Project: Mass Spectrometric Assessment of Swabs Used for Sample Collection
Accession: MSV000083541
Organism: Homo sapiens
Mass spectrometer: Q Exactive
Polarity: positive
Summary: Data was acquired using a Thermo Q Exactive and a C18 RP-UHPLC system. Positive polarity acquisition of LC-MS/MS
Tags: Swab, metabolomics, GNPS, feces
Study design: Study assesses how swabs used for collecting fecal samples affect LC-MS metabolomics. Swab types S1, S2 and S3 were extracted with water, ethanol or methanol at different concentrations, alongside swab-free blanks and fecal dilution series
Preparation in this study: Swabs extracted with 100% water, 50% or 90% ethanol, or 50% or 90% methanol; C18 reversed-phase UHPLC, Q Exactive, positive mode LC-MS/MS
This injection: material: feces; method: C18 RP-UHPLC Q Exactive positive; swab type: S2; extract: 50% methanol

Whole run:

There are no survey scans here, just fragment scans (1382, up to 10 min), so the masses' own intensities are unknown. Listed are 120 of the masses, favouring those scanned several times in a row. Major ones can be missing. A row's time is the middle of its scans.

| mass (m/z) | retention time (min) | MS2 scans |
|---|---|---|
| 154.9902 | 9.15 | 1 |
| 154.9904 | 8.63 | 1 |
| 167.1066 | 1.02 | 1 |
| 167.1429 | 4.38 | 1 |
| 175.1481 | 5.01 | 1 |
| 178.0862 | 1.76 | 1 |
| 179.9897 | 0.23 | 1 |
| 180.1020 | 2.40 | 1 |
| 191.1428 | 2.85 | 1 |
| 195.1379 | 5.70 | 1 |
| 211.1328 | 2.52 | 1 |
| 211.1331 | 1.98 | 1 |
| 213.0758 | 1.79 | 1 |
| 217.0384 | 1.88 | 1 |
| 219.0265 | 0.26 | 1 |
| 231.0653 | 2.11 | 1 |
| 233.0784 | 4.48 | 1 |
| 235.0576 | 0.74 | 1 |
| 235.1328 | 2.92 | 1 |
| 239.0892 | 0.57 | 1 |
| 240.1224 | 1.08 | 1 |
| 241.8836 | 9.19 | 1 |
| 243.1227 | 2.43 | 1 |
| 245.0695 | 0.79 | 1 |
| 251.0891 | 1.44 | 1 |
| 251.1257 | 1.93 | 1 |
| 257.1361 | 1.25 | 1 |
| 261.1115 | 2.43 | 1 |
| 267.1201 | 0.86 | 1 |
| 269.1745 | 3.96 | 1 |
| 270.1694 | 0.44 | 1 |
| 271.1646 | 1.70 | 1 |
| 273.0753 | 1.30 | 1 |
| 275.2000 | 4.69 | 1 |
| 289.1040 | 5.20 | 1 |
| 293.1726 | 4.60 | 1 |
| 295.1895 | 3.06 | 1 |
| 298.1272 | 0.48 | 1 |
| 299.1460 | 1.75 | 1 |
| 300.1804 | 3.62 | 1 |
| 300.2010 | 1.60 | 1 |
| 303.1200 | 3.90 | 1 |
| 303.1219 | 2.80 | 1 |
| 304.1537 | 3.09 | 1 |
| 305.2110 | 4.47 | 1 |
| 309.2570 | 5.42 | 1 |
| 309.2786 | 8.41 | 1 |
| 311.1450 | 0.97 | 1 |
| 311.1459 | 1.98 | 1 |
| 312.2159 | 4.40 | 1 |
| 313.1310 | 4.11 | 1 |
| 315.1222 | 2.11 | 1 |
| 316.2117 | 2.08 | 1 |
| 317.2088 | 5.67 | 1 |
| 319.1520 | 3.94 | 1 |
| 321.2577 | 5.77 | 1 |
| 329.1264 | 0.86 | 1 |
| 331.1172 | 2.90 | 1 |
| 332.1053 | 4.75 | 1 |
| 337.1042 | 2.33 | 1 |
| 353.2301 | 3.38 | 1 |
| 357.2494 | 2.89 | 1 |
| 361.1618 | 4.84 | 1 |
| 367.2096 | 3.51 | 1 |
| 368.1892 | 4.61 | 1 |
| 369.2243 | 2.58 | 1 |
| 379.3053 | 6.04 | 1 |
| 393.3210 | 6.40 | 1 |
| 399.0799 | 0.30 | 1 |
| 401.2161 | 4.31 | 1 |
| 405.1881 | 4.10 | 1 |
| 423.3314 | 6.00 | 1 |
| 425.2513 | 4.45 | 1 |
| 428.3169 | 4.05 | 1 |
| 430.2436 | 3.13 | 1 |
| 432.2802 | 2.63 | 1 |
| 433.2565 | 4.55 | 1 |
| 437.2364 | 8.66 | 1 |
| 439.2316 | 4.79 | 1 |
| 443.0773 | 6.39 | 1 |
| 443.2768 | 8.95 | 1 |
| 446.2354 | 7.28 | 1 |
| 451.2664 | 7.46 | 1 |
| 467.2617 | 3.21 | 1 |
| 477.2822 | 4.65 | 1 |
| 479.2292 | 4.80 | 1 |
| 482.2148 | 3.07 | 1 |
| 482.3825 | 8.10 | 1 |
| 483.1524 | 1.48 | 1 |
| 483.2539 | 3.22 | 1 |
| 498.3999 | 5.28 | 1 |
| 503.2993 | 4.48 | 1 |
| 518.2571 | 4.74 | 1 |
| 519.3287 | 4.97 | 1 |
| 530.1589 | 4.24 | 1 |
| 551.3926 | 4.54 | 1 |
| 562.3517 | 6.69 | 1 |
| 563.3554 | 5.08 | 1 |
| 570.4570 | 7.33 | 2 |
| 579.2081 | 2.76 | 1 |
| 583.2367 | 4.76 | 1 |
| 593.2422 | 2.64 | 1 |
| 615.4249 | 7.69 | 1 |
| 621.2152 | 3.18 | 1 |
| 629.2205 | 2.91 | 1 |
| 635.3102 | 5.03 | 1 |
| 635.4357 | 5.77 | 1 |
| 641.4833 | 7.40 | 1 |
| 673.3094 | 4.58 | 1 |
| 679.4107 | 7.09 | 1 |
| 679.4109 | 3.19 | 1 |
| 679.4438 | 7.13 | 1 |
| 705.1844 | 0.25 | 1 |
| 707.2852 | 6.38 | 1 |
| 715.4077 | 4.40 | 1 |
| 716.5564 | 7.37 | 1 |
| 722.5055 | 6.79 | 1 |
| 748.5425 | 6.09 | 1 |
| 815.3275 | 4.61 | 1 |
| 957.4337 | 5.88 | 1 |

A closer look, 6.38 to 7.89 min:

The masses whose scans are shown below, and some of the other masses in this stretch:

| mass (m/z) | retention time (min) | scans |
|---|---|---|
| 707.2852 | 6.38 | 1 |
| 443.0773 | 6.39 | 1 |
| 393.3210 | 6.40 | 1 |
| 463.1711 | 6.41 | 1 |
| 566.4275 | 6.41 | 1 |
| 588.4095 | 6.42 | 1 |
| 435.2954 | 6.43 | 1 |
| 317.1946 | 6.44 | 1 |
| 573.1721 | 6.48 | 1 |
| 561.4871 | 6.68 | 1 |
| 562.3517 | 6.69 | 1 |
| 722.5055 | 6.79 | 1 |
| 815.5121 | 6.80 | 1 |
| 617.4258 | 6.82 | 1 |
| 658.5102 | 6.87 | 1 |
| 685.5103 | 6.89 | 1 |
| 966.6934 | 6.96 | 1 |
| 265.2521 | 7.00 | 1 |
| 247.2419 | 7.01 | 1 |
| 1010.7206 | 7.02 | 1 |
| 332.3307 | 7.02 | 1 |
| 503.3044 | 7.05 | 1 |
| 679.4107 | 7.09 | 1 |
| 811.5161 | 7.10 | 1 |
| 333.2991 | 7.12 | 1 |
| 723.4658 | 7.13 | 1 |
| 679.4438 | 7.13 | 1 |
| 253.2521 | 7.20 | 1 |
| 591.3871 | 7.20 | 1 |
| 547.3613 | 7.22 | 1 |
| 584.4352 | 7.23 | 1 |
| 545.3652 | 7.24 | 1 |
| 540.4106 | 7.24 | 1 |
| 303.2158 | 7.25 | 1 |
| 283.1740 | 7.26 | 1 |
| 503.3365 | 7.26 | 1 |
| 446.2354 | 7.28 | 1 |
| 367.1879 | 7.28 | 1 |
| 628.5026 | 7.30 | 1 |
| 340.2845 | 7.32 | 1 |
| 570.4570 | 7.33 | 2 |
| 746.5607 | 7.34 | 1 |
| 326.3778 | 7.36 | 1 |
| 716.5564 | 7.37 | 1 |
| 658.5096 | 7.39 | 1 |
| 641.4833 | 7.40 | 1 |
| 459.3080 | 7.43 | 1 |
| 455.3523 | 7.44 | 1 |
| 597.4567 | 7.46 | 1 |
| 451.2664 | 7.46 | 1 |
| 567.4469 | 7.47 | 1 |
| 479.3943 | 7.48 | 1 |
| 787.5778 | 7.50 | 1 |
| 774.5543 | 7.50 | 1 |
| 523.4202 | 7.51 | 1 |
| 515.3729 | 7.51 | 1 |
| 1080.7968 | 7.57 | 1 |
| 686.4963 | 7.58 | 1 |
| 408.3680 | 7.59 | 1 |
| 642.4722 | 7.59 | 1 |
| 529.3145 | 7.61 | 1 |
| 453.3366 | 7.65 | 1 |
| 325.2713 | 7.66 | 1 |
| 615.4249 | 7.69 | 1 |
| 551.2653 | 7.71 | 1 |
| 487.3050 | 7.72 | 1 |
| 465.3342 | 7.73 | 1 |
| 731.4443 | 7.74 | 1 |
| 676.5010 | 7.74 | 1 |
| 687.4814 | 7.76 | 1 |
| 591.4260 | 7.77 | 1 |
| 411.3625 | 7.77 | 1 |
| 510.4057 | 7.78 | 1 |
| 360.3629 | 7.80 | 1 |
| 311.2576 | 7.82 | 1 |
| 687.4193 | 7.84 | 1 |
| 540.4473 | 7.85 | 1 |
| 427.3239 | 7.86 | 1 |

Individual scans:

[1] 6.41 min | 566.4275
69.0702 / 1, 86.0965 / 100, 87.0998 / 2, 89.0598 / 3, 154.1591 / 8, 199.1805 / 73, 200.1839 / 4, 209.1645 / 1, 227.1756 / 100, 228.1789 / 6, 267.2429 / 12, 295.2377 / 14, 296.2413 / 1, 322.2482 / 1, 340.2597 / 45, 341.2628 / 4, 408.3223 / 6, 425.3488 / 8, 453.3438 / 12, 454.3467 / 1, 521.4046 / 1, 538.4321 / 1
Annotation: C30H56N5O5+; most likely C30H55N5O5 as [M+H]+. No structure assigned. Class: Carboxylic acids and derivatives.
Annotated peaks:
  m/z 453.3438 C24H45N4O4+
  m/z 425.3488 C23H45N4O3+
  m/z 408.3223 C23H42N3O3+
  m/z 340.2597 C18H34N3O3+
  m/z 295.2377 C17H31N2O2+
  m/z 267.2429 C16H31N2O+
  m/z 227.1756 C12H23N2O2+
  m/z 199.1805 C11H23N2O+
  m/z 154.1591 C10H20N+
  m/z 86.0965 C5H12N+
Ranked candidates for C30H55N5O5 [M+H]+:
  CC(C)CC1NC(=O)C(CC(C)C)NC(=O)C(CC(C)C)NC(=O)C(CC(C)C)NC(=O)C(CC(C)C)NC1=O: 19%
  Viscumamide, CCC(C)C1NC(=O)C(CC(C)C)NC(=O)C(C(C)CC)NC(=O)C(CC(C)C)NC(=O)C(CC(C)C)NC1=O: 13%
  Clavatustide C, CCC(C)C1NC(=O)C(CC(C)C)NC(=O)C(CC(C)C)NC(=O)C(CC(C)C)NC(=O)C(C(C)CC)NC1=O: 7%
  Cyclo-(L-Ile-Leu-Leu-Leu-Leu), CCC(C)C1NC(=O)C(CC(C)C)NC(=O)C(CC(C)C)NC(=O)C(CC(C)C)NC(=O)C(CC(C)C)NC1=O: 7%
  other: 54%

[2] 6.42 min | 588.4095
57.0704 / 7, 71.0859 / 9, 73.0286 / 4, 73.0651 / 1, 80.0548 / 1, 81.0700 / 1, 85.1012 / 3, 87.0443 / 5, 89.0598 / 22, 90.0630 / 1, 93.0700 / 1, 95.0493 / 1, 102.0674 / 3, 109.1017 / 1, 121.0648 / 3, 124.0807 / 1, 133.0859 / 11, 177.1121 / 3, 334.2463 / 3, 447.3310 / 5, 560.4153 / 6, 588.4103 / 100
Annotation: Comes out with scan 1, and together they fit one molecule, C30H55N5O5, as [M+H]+ there and [M+Na]+ here. Tentatively Viscumamide, CCC(C)C1NC(=O)C(CC(C)C)NC(=O)C(C(C)CC)NC(=O)C(CC(C)C)NC(=O)C(CC(C)C)NC1=O or a related isomer (C30H55N5O5, [M+Na]+). Class: Carboxylic acids and derivatives. Another ion of the same compound would help confirm this.
Annotated peaks:
  m/z 588.4103 C30H55N5NaO5+ precursor
  m/z 560.4153 C29H55N5NaO4+ (CO lost)
  m/z 447.3310 C23H44N4NaO3+
  m/z 121.0648 C8H9O+
  m/z 109.1017 C8H13+
  m/z 93.0700 C7H9+
  m/z 87.0443 C4H7O2+
  m/z 85.1012 C6H13+
  m/z 73.0651 C4H9O+
  m/z 73.0286 C3H5O2+
  m/z 71.0859 C5H11+
  m/z 57.0704 C4H9+

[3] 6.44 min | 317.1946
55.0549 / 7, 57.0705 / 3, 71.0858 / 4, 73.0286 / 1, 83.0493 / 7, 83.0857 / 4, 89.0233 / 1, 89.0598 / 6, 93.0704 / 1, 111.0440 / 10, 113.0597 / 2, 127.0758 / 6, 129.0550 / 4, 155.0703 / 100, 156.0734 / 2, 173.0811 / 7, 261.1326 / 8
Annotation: Best ion formula, uncertain: C16H29O6+.
Annotated peaks:
  m/z 261.1326 C12H21O6+ (C4H8 lost)
  m/z 173.0811 C8H13O4+
  m/z 155.0703 C8H11O3+
  m/z 127.0758 C7H11O2+
  m/z 111.0440 C6H7O2+
  m/z 89.0598 C4H9O2+
  m/z 83.0857 C6H11+
  m/z 83.0493 C5H7O+
  m/z 55.0549 C4H7+
Ranked candidates for C16H30O7 [M+H-H2O]+:
  6-[2-[2-(2-butoxyethoxy)ethoxy]ethoxy]-6-oxohexanoic acid, CCCCOCCOCCOCCOC(=O)CCCCC(=O)O: 18%
  CCCCOCCOCCOC(=O)CCCCC(=O)OCCO (in silico): 6%
  other: 76%

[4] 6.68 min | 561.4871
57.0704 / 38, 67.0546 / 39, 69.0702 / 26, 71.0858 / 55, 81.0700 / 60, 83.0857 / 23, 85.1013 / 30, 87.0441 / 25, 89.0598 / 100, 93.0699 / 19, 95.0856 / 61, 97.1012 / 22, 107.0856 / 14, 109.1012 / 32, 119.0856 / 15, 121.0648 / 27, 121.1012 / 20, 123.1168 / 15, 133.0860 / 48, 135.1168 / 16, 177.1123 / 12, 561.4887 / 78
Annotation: Best ion formula, uncertain: C36H65O4+.
Annotated peaks:
  m/z 561.4887 C36H65O4+ precursor
  m/z 135.1168 C10H15+
  m/z 123.1168 C9H15+
  m/z 121.1012 C9H13+
  m/z 121.0648 C8H9O+
  m/z 119.0856 C9H11+
  m/z 109.1012 C8H13+
  m/z 107.0856 C8H11+
  m/z 97.1012 C7H13+
  m/z 95.0856 C7H11+
  m/z 93.0699 C7H9+
  m/z 87.0441 C4H7O2+
  m/z 85.1013 C6H13+
  m/z 83.0857 C6H11+
  m/z 81.0700 C6H9+
  m/z 71.0858 C5H11+
  m/z 69.0702 C5H9+
  m/z 67.0546 C5H7+
  m/z 57.0704 C4H9+

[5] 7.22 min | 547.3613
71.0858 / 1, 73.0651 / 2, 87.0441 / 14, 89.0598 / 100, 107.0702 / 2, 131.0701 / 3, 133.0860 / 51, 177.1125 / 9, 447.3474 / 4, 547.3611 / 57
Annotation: Best ion formula, uncertain: C27H54NaO9+. What was isolated is the M+2 isotope of that ion.

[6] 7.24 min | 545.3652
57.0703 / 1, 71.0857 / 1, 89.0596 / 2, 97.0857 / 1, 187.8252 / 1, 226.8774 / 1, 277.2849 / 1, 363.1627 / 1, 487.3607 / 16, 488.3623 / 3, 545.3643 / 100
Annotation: [M+Na]+ of C27H54O9; probably CCCCCCCCCCCCCOCCOCCOCCOCCOCCOCCOCC(=O)O or a near isomer. Class: Carboxylic acids and derivatives.
Annotated peaks:
  m/z 545.3643 C27H54NaO9+ precursor
  m/z 487.3607 C25H52NaO7+ (C2H2O2 lost)
  m/z 363.1627 C14H28NaO9+
  m/z 89.0596 C4H9O2+
  m/z 71.0857 C5H11+
  m/z 57.0703 C4H9+

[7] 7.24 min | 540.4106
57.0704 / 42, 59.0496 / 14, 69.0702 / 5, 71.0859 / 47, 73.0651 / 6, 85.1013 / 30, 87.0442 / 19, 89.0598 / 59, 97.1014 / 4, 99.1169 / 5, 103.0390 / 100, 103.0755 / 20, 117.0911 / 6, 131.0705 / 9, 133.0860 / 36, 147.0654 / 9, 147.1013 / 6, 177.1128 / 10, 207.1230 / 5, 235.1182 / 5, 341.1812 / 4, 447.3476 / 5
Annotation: Appears at about the same time as scan 6, and the two masses fit one molecule, C27H54O9, as [M+Na]+ there and [M+NH4]+ here. Tentatively CCCCCCCCCCCCCOCCOCCOCCOCCOCCOCCOCC(=O)O or a related isomer (C27H54O9, [M+NH4]+).
Annotated peaks:
  m/z 341.1812 C14H29O9+
  m/z 235.1182 C10H19O6+
  m/z 207.1230 C9H19O5+
  m/z 177.1128 C8H17O4+
  m/z 147.1013 C7H15O3+
  m/z 147.0654 C6H11O4+
  m/z 133.0860 C6H13O3+
  m/z 131.0705 C6H11O3+
  m/z 117.0911 C6H13O2+
  m/z 103.0755 C5H11O2+
  m/z 103.0390 C4H7O3+
  m/z 99.1169 C7H15+
  m/z 97.1014 C7H13+
  m/z 89.0598 C4H9O2+
  m/z 87.0442 C4H7O2+
  m/z 85.1013 C6H13+
  m/z 73.0651 C4H9O+
  m/z 71.0859 C5H11+
  m/z 69.0702 C5H9+
  m/z 59.0496 C3H7O+
  m/z 57.0704 C4H9+

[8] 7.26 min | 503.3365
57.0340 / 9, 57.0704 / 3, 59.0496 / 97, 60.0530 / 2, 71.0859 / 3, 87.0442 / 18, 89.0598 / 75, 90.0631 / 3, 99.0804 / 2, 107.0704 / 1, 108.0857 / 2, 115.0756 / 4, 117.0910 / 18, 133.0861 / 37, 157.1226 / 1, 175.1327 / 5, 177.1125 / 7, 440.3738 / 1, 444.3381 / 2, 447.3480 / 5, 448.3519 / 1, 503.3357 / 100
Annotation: Candidate ion formulas, none certain: C30H47O6+ 0.89. Under C30H47O6+: fragment formulas: 447.3480 C28H47O4+, 175.1327 C9H19O3+, 117.0910 C6H13O2+, 87.0442 C4H7O2+, 59.0496 C3H7O+, 57.0340 C3H5O+.

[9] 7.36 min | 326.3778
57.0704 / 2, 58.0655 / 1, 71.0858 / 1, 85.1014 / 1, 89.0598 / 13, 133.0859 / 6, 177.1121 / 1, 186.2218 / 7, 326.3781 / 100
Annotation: Composition C22H48N+; not identified further.

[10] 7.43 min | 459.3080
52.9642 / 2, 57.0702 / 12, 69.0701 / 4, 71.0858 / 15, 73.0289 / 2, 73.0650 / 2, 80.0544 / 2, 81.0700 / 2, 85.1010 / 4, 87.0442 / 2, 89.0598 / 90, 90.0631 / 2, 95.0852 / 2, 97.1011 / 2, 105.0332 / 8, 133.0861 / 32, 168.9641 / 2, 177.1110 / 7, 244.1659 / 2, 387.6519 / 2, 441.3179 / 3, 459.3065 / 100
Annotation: Best ion formula, uncertain: C23H48KO6+. Another ion of the same compound would help confirm this.
Annotated peaks:
  m/z 459.3065 C23H48KO6+ precursor
  m/z 105.0332 C7H5O+
  m/z 85.1010 C6H13+
  m/z 71.0858 C5H11+
  m/z 69.0701 C5H9+
  m/z 57.0702 C4H9+

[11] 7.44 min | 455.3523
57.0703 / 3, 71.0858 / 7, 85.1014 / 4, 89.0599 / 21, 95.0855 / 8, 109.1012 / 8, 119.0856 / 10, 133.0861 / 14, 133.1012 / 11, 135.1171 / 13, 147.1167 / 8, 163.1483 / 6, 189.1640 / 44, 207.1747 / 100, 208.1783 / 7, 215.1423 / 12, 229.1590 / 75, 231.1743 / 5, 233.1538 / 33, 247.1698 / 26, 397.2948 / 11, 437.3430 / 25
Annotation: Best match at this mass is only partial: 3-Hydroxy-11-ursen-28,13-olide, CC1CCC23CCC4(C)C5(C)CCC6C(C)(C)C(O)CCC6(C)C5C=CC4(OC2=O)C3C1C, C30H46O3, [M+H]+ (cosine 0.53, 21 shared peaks). Neutral losses: H2O to 437.3430. By mass alone: 163.1483 C12H19+, 147.1167 C11H15+, 135.1171 C10H15+, 133.1012 C10H13+, 133.0861 C6H13O3+, 119.0856 C9H11+, 109.1012 C8H13+, 95.0855 C7H11+, 89.0599 C4H9O2+, 71.0858 C5H11+. Possible markers: 89.0599 (polyethylene glycol unit).

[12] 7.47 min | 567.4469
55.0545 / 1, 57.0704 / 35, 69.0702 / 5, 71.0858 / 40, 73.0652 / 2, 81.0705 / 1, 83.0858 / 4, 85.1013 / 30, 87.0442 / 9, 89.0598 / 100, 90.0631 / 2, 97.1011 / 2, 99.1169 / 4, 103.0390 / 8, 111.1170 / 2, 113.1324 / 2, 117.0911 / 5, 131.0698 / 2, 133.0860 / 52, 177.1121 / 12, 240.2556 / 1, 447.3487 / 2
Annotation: Tentatively CCCCCCCCCCCCCCOCCOCCOCCOCCOCCOCCOCCOCCO or a related isomer (C30H62O9, [M+H]+). Class: Organooxygen compounds.
Annotated peaks:
  m/z 177.1121 C8H17O4+
  m/z 133.0860 C6H13O3+
  m/z 117.0911 C6H13O2+
  m/z 103.0390 C4H7O3+
  m/z 89.0598 C4H9O2+
  m/z 87.0442 C4H7O2+
  m/z 85.1013 C6H13+
  m/z 83.0858 C6H11+
  m/z 71.0858 C5H11+
  m/z 69.0702 C5H9+
  m/z 57.0704 C4H9+

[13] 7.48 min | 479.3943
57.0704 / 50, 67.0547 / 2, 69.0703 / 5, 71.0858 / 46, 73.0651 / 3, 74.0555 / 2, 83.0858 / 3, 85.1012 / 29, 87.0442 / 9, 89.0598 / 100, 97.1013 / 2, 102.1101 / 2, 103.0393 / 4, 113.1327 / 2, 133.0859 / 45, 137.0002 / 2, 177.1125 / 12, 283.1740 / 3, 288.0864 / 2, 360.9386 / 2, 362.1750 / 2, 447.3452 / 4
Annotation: Tentatively 3,6,9,12,15,18-Hexaoxadotriacontan-1-ol, CCCCCCCCCCCCCCOCCOCCOCCOCCOCCOCCO or a related isomer (C26H54O7, [M+H]+). Class: Organooxygen compounds.
Annotated peaks:
  m/z 87.0442 C4H7O2+
  m/z 85.1012 C6H13+
  m/z 71.0858 C5H11+
  m/z 69.0703 C5H9+
  m/z 57.0704 C4H9+

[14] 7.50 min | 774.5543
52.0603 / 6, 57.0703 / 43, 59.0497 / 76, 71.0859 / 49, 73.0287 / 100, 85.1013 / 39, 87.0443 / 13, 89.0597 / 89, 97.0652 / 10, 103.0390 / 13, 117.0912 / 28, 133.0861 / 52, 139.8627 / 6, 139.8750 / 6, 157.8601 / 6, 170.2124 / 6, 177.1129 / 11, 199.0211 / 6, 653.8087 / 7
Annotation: Best ion formula, uncertain: C38H80NO14+.
Annotated peaks:
  m/z 177.1129 C8H17O4+
  m/z 133.0861 C6H13O3+
  m/z 117.0912 C6H13O2+
  m/z 103.0390 C4H7O3+
  m/z 97.0652 C6H9O+
  m/z 89.0597 C4H9O2+
  m/z 87.0443 C4H7O2+
  m/z 85.1013 C6H13+
  m/z 73.0287 C3H5O2+
  m/z 71.0859 C5H11+
  m/z 59.0497 C3H7O+
  m/z 57.0703 C4H9+
Ranked candidates for C38H76O14 [M+NH4]+:
  CCCCCCCCCCCCCOCCOCCOCCOCCOCCOCCOCCOCCOCCOCCOCCOCCOC=O (in silico): 8%
  CCCCCCCCCCCCCOCCOCCOCCOCCOCCOCCOCCOCCOCCOCCOCCOCCC(=O)O: 4%
  other: 88%

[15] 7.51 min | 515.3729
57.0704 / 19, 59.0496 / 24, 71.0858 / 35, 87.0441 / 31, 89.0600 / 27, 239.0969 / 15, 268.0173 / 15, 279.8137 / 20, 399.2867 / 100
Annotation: By mass alone: 89.0600 C4H9O2+, 87.0441 C4H7O2+, 71.0858 C5H11+, 59.0496 C3H7O+, 57.0704 C4H9+. Possible markers: 89.0600 (polyethylene glycol unit).

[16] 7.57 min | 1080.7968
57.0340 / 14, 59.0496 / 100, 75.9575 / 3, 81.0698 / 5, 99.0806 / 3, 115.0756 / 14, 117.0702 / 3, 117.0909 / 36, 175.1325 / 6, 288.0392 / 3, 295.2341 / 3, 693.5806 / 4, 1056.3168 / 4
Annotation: [M+NH4]+ of C54H110O19; best candidate, uncertain: CC(O)COC(C)COC(C)COC(C)COC(C)COC(C)COC(C)COC(C)COC(C)COC(C)COC(C)COC(C)COC(C)COC(C)COC(C)COC(C)COC(C)COC(C)CO. Class: Organooxygen compounds.
Annotated peaks:
  m/z 175.1325 C9H19O3+
  m/z 117.0909 C6H13O2+
  m/z 115.0756 C6H11O2+
  m/z 81.0698 C6H9+
  m/z 59.0496 C3H7O+
  m/z 57.0340 C3H5O+
Ranked candidates for C54H110O19 [M+NH4]+:
  CC(O)COC(C)COC(C)COC(C)COC(C)COC(C)COC(C)COC(C)COC(C)COC(C)COC(C)COC(C)COC(C)COC(C)COC(C)COC(C)COC(C)COC(C)CO: 56%
  other: 44%

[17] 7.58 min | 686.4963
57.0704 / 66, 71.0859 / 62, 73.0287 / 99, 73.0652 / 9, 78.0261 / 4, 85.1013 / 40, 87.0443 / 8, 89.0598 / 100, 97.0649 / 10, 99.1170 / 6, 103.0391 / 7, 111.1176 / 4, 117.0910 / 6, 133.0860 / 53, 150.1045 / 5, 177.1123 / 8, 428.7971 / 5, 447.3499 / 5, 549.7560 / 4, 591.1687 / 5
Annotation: Candidate ion formulas, none certain: C34H73NO10P+ 0.30. By mass alone: 133.0860 C6H13O3+, 117.0910 C6H13O2+, 103.0391 C4H7O3+, 99.1170 C7H15+, 97.0649 C6H9O+, 89.0598 C4H9O2+, 87.0443 C4H7O2+, 85.1013 C6H13+, 73.0652 C4H9O+, 73.0287 C3H5O2+, 71.0859 C5H11+, 57.0704 C4H9+. Possible markers: 133.0860 (polyethylene glycol unit), 89.0598 (polyethylene glycol unit).

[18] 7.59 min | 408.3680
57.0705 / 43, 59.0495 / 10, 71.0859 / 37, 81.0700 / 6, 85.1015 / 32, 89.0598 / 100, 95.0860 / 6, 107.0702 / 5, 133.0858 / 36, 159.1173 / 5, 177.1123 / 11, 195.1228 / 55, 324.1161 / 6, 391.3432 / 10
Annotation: Tentatively 2-[2-[2-(2-tetradecoxyethoxy)ethoxy]ethoxy]ethanol, CCCCCCCCCCCCCCOCCOCCOCCOCCO or a related isomer (C22H46O5, [M+NH4]+).
Annotated peaks:
  m/z 391.3432 C22H47O5+ (NH3 lost)
  m/z 195.1228 C8H19O5+
  m/z 159.1173 C12H15+
  m/z 107.0702 C4H11O3+
  m/z 95.0860 C7H11+
  m/z 85.1015 C6H13+
  m/z 81.0700 C6H9+
  m/z 71.0859 C5H11+
  m/z 59.0495 C3H7O+
  m/z 57.0705 C4H9+

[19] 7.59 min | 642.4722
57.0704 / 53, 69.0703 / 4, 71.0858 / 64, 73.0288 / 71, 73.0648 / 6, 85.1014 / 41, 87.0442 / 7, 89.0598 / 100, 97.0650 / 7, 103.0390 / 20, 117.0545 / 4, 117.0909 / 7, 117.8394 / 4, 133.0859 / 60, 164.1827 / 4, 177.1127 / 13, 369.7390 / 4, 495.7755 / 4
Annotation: By mass alone: 133.0859 C6H13O3+, 117.0909 C6H13O2+, 103.0390 C4H7O3+, 97.0650 C6H9O+, 89.0598 C4H9O2+, 87.0442 C4H7O2+, 85.1014 C6H13+, 73.0648 C4H9O+, 73.0288 C3H5O2+, 71.0858 C5H11+, 57.0704 C4H9+. Possible markers: 133.0859 (polyethylene glycol unit), 89.0598 (polyethylene glycol unit).

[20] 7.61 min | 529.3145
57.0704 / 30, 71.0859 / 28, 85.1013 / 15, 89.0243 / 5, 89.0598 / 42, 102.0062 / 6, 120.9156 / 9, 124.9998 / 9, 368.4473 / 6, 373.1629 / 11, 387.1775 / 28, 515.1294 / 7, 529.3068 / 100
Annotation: By mass alone: 89.0598 C4H9O2+, 85.1013 C6H13+, 71.0859 C5H11+, 57.0704 C4H9+. Possible markers: 89.0598 (polyethylene glycol unit).

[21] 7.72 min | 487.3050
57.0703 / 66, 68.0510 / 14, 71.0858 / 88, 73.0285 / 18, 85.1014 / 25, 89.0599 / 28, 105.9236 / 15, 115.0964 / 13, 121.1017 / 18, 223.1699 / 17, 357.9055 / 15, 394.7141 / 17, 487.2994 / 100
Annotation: Best ion formula, uncertain: C29H43O6+.
Annotated peaks:
  m/z 223.1699 C14H23O2+
  m/z 121.1017 C9H13+
  m/z 85.1014 C6H13+
  m/z 73.0285 C3H5O2+
  m/z 71.0858 C5H11+
  m/z 57.0703 C4H9+

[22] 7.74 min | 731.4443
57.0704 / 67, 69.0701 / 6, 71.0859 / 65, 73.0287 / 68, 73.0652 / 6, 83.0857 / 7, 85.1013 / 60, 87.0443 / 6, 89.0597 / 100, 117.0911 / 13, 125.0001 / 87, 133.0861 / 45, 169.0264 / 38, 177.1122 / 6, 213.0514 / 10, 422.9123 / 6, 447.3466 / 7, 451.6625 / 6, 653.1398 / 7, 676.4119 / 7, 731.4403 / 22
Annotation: By mass alone: 133.0861 C6H13O3+, 117.0911 C6H13O2+, 89.0597 C4H9O2+, 87.0443 C4H7O2+, 85.1013 C6H13+, 83.0857 C6H11+, 73.0652 C4H9O+, 73.0287 C3H5O2+, 71.0859 C5H11+, 69.0701 C5H9+, 57.0704 C4H9+. Possible markers: 133.0861 (polyethylene glycol unit), 89.0597 (polyethylene glycol unit).

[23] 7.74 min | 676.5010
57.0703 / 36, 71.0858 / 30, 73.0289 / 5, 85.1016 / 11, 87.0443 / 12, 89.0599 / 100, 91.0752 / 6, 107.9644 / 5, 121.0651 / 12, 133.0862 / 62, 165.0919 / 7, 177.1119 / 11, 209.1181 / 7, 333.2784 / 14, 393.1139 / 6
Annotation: Tentatively CCCCCCCCCCCCc1ccc(OCCOCCOCCOCCOCCOCCOCCOCCOCCO)cc1 or a related isomer (C36H66O10, [M+NH4]+). Class: Phenol ethers.
Annotated peaks:
  m/z 333.2784 C22H37O2+
  m/z 209.1181 C12H17O3+
  m/z 165.0919 C10H13O2+
  m/z 121.0651 C8H9O+
  m/z 91.0752 C4H11O2+
  m/z 87.0443 C4H7O2+
  m/z 85.1016 C6H13+
  m/z 73.0289 C3H5O2+
  m/z 71.0858 C5H11+
  m/z 57.0703 C4H9+
Ranked candidates for C36H66O10 [M+NH4]+:
  CCCCCCCCCCCCc1ccc(OCCOCCOCCOCCOCCOCCOCCOCCOCCO)cc1: 31%
  other: 69%

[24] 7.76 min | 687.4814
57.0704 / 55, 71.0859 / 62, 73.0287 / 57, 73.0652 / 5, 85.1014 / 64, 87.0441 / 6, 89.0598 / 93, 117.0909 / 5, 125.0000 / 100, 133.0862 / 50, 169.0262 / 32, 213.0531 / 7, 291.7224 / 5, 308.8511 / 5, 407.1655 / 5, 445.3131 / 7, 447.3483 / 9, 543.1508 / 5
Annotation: Candidate ion formulas, none certain: C39H68NaO8+ 0.16. By mass alone: 133.0862 C6H13O3+, 89.0598 C4H9O2+, 87.0441 C4H7O2+, 85.1014 C6H13+, 73.0287 C3H5O2+, 71.0859 C5H11+, 57.0704 C4H9+. Possible markers: 133.0862 (polyethylene glycol unit), 89.0598 (polyethylene glycol unit).

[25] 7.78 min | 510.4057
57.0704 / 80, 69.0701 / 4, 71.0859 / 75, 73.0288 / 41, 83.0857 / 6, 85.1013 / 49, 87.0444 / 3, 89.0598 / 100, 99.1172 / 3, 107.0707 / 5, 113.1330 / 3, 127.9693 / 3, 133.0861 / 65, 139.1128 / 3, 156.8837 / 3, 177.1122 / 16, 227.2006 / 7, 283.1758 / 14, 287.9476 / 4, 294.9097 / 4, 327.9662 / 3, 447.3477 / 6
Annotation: By mass alone: 133.0861 C6H13O3+, 89.0598 C4H9O2+, 85.1013 C6H13+, 83.0857 C6H11+, 73.0288 C3H5O2+, 71.0859 C5H11+, 57.0704 C4H9+. Possible markers: 133.0861 (polyethylene glycol unit), 89.0598 (polyethylene glycol unit).

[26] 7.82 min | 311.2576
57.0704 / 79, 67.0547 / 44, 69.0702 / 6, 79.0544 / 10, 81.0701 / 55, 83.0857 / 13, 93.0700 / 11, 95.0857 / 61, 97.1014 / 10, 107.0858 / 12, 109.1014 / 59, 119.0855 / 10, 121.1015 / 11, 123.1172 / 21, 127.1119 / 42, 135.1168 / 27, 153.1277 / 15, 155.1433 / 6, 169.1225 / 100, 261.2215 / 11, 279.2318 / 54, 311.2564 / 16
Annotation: Probably FA 18:2;O methyl ester, C19H34O3, as [M+H]+.
Annotated peaks:
  m/z 311.2564 C19H35O3+ precursor
  m/z 279.2318 C18H31O2+ (CH4O lost)
  m/z 261.2215 C18H29O+
  m/z 169.1225 C10H17O2+
  m/z 155.1433 C10H19O+
  m/z 153.1277 C10H17O+
  m/z 135.1168 C10H15+
  m/z 127.1119 C8H15O+
  m/z 123.1172 C9H15+
  m/z 121.1015 C9H13+
  m/z 119.0855 C9H11+
  m/z 109.1014 C8H13+
  m/z 107.0858 C8H11+
  m/z 97.1014 C7H13+
  m/z 95.0857 C7H11+
  m/z 93.0700 C7H9+
  m/z 83.0857 C6H11+
  m/z 81.0701 C6H9+
  m/z 79.0544 C6H7+
  m/z 69.0702 C5H9+
  m/z 67.0547 C5H7+
  m/z 57.0704 C4H9+

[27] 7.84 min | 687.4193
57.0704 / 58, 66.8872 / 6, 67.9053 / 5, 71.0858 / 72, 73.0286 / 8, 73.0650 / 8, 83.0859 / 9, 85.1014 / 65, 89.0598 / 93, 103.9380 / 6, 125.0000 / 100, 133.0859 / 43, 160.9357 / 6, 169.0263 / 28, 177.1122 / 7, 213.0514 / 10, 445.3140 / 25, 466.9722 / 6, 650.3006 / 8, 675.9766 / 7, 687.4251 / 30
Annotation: By mass alone: 133.0859 C6H13O3+, 89.0598 C4H9O2+, 85.1014 C6H13+, 83.0859 C6H11+, 73.0650 C4H9O+, 73.0286 C3H5O2+, 71.0858 C5H11+, 57.0704 C4H9+. Possible markers: 133.0859 (polyethylene glycol unit), 89.0598 (polyethylene glycol unit).

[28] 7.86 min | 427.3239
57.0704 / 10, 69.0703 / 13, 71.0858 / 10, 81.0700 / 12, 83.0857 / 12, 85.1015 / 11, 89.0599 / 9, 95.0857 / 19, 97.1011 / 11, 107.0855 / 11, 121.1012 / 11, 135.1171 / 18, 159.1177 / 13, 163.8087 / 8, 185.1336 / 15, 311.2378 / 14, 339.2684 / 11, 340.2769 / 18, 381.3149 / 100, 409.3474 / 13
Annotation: By mass alone: 135.1171 C10H15+, 121.1012 C9H13+, 107.0855 C8H11+, 97.1011 C7H13+, 95.0857 C7H11+, 89.0599 C4H9O2+, 85.1015 C6H13+, 83.0857 C6H11+, 81.0700 C6H9+, 71.0858 C5H11+, 69.0703 C5H9+, 57.0704 C4H9+.

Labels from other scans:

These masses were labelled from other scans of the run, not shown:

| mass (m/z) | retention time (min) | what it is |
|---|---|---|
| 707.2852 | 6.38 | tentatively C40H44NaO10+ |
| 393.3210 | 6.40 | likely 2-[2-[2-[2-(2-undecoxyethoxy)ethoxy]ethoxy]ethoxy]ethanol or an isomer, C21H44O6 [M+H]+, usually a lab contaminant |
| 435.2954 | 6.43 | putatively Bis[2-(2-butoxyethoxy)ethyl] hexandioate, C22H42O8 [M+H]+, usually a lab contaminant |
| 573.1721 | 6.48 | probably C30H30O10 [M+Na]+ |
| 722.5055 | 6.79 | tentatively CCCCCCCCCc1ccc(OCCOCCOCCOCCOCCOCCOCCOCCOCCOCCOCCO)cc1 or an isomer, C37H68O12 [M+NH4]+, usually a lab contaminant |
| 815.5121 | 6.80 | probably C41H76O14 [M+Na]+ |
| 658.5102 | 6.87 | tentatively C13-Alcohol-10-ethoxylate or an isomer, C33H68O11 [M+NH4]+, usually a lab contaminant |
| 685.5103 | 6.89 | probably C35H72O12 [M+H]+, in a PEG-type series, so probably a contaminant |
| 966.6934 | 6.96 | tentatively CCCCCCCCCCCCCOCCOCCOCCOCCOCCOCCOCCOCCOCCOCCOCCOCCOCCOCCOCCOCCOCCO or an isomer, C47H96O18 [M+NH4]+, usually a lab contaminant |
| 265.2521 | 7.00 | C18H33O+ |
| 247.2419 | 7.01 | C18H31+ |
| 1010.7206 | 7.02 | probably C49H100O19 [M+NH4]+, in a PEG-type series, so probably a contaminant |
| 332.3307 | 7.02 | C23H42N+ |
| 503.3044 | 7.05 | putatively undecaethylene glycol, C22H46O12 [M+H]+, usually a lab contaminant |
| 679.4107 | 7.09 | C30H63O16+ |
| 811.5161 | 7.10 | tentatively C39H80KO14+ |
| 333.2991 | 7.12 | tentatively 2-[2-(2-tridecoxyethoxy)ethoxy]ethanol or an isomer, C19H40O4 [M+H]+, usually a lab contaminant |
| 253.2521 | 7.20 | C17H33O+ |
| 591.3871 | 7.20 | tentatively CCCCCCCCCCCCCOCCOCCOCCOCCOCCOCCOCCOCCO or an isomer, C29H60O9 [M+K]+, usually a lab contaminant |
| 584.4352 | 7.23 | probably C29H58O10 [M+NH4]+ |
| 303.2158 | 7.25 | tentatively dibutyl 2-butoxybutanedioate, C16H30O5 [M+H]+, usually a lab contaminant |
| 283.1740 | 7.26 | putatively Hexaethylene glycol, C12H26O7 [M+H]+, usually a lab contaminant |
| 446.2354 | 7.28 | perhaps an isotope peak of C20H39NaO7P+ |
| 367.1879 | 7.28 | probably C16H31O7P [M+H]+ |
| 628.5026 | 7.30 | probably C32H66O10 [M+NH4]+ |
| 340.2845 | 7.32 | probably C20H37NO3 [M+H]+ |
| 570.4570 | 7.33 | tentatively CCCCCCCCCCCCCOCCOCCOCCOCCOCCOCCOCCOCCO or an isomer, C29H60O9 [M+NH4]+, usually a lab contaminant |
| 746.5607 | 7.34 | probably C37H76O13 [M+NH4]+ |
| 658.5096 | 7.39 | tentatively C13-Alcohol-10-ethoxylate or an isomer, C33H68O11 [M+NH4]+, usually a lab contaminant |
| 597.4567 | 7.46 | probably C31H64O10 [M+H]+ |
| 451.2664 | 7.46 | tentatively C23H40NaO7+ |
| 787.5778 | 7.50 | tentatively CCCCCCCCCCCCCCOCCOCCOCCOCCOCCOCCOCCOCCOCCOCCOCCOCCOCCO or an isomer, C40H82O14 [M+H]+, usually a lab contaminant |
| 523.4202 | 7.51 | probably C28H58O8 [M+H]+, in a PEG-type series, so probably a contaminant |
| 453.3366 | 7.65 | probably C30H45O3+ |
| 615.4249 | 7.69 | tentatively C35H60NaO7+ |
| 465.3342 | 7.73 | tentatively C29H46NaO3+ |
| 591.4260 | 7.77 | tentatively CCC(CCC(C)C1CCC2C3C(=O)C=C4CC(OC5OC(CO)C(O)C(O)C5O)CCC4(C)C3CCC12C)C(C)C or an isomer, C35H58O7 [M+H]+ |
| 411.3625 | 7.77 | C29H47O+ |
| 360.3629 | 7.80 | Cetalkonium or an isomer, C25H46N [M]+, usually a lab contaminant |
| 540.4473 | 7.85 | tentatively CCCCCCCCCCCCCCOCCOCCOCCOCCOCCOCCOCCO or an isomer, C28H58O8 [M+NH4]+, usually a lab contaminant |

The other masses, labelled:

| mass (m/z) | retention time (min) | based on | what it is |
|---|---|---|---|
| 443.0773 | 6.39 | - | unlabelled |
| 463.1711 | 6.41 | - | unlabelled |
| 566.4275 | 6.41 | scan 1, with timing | probably [M+H]+ of the molecule that gives 588.4095 (tentatively Viscumamide or an isomer) |
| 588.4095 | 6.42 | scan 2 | tentatively Viscumamide or an isomer, C30H55N5O5 [M+Na]+ |
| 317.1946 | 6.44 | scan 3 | tentatively C16H29O6+ |
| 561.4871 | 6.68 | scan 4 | tentatively C36H65O4+ |
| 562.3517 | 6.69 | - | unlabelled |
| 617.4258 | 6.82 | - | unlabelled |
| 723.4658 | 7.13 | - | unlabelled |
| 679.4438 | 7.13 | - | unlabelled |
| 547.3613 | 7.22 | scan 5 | perhaps an isotope peak of C27H54NaO9+ |
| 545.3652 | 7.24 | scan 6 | likely CCCCCCCCCCCCCOCCOCCOCCOCCOCCOCCOCC(=O)O or an isomer, C27H54O9 [M+Na]+, usually a lab contaminant |
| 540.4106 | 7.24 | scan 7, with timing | probably [M+NH4]+ of the molecule that gives 545.3652 (likely CCCCCCCCCCCCCOCCOCCOCCOCCOCCOCCOCC(=O)O or an isomer), usually a lab contaminant |
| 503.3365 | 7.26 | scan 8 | unlabelled |
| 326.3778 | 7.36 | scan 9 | probably C22H48N+ |
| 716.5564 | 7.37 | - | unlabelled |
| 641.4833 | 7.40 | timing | probably [M+H]+ of the molecule that gives 658.5096 (tentatively C13-Alcohol-10-ethoxylate or an isomer), usually a lab contaminant |
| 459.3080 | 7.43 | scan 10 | tentatively C23H48KO6+ |
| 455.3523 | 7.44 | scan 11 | unlabelled |
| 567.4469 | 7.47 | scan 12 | tentatively CCCCCCCCCCCCCCOCCOCCOCCOCCOCCOCCOCCOCCO or an isomer, C30H62O9 [M+H]+, usually a lab contaminant |
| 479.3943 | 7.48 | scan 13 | tentatively 3,6,9,12,15,18-Hexaoxadotriacontan-1-ol or an isomer, C26H54O7 [M+H]+, usually a lab contaminant |
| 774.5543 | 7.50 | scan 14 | tentatively C38H80NO14+ |
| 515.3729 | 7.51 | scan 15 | unlabelled |
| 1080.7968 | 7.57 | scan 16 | tentatively CC(O)COC(C)COC(C)COC(C)COC(C)COC(C)COC(C)COC(C)COC(C)COC(C)COC(C)COC(C)COC(C)COC(C)COC(C)COC(C)COC(C)COC(C)CO, C54H110O19 [M+NH4]+, usually a lab contaminant |
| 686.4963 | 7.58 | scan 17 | unlabelled |
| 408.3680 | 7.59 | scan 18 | tentatively 2-[2-[2-(2-tetradecoxyethoxy)ethoxy]ethoxy]ethanol or an isomer, C22H46O5 [M+NH4]+, usually a lab contaminant |
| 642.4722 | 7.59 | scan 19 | unlabelled |
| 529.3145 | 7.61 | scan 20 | unlabelled |
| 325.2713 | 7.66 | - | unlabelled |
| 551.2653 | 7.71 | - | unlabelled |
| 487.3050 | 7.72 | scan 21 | tentatively C29H43O6+ |
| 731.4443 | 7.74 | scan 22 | unlabelled |
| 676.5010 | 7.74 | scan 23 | tentatively CCCCCCCCCCCCc1ccc(OCCOCCOCCOCCOCCOCCOCCOCCOCCO)cc1 or an isomer, C36H66O10 [M+NH4]+, usually a lab contaminant |
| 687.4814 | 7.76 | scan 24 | unlabelled |
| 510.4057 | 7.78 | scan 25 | unlabelled |
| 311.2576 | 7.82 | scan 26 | likely FA 18:2;O methyl ester, C19H34O3 [M+H]+ |
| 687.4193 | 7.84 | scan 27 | unlabelled |
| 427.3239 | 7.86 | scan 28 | unlabelled |

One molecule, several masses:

- At 6.42 min, 2 masses probably come from one molecule, tentatively Viscumamide or an isomer (C30H55N5O5): 588.4095 [M+Na]+ and 566.4275 [M+H]+.
- At 7.24 min, 2 masses probably come from one molecule, likely CCCCCCCCCCCCCOCCOCCOCCOCCOCCOCCOCC(=O)O or an isomer (C27H54O9), usually a lab contaminant: 545.3652 [M+Na]+ and 540.4106 [M+NH4]+.
- At 7.39 min, 2 masses probably come from one molecule, tentatively C13-Alcohol-10-ethoxylate or an isomer (C33H68O11), usually a lab contaminant: 658.5096 [M+NH4]+ and 641.4833 [M+H]+.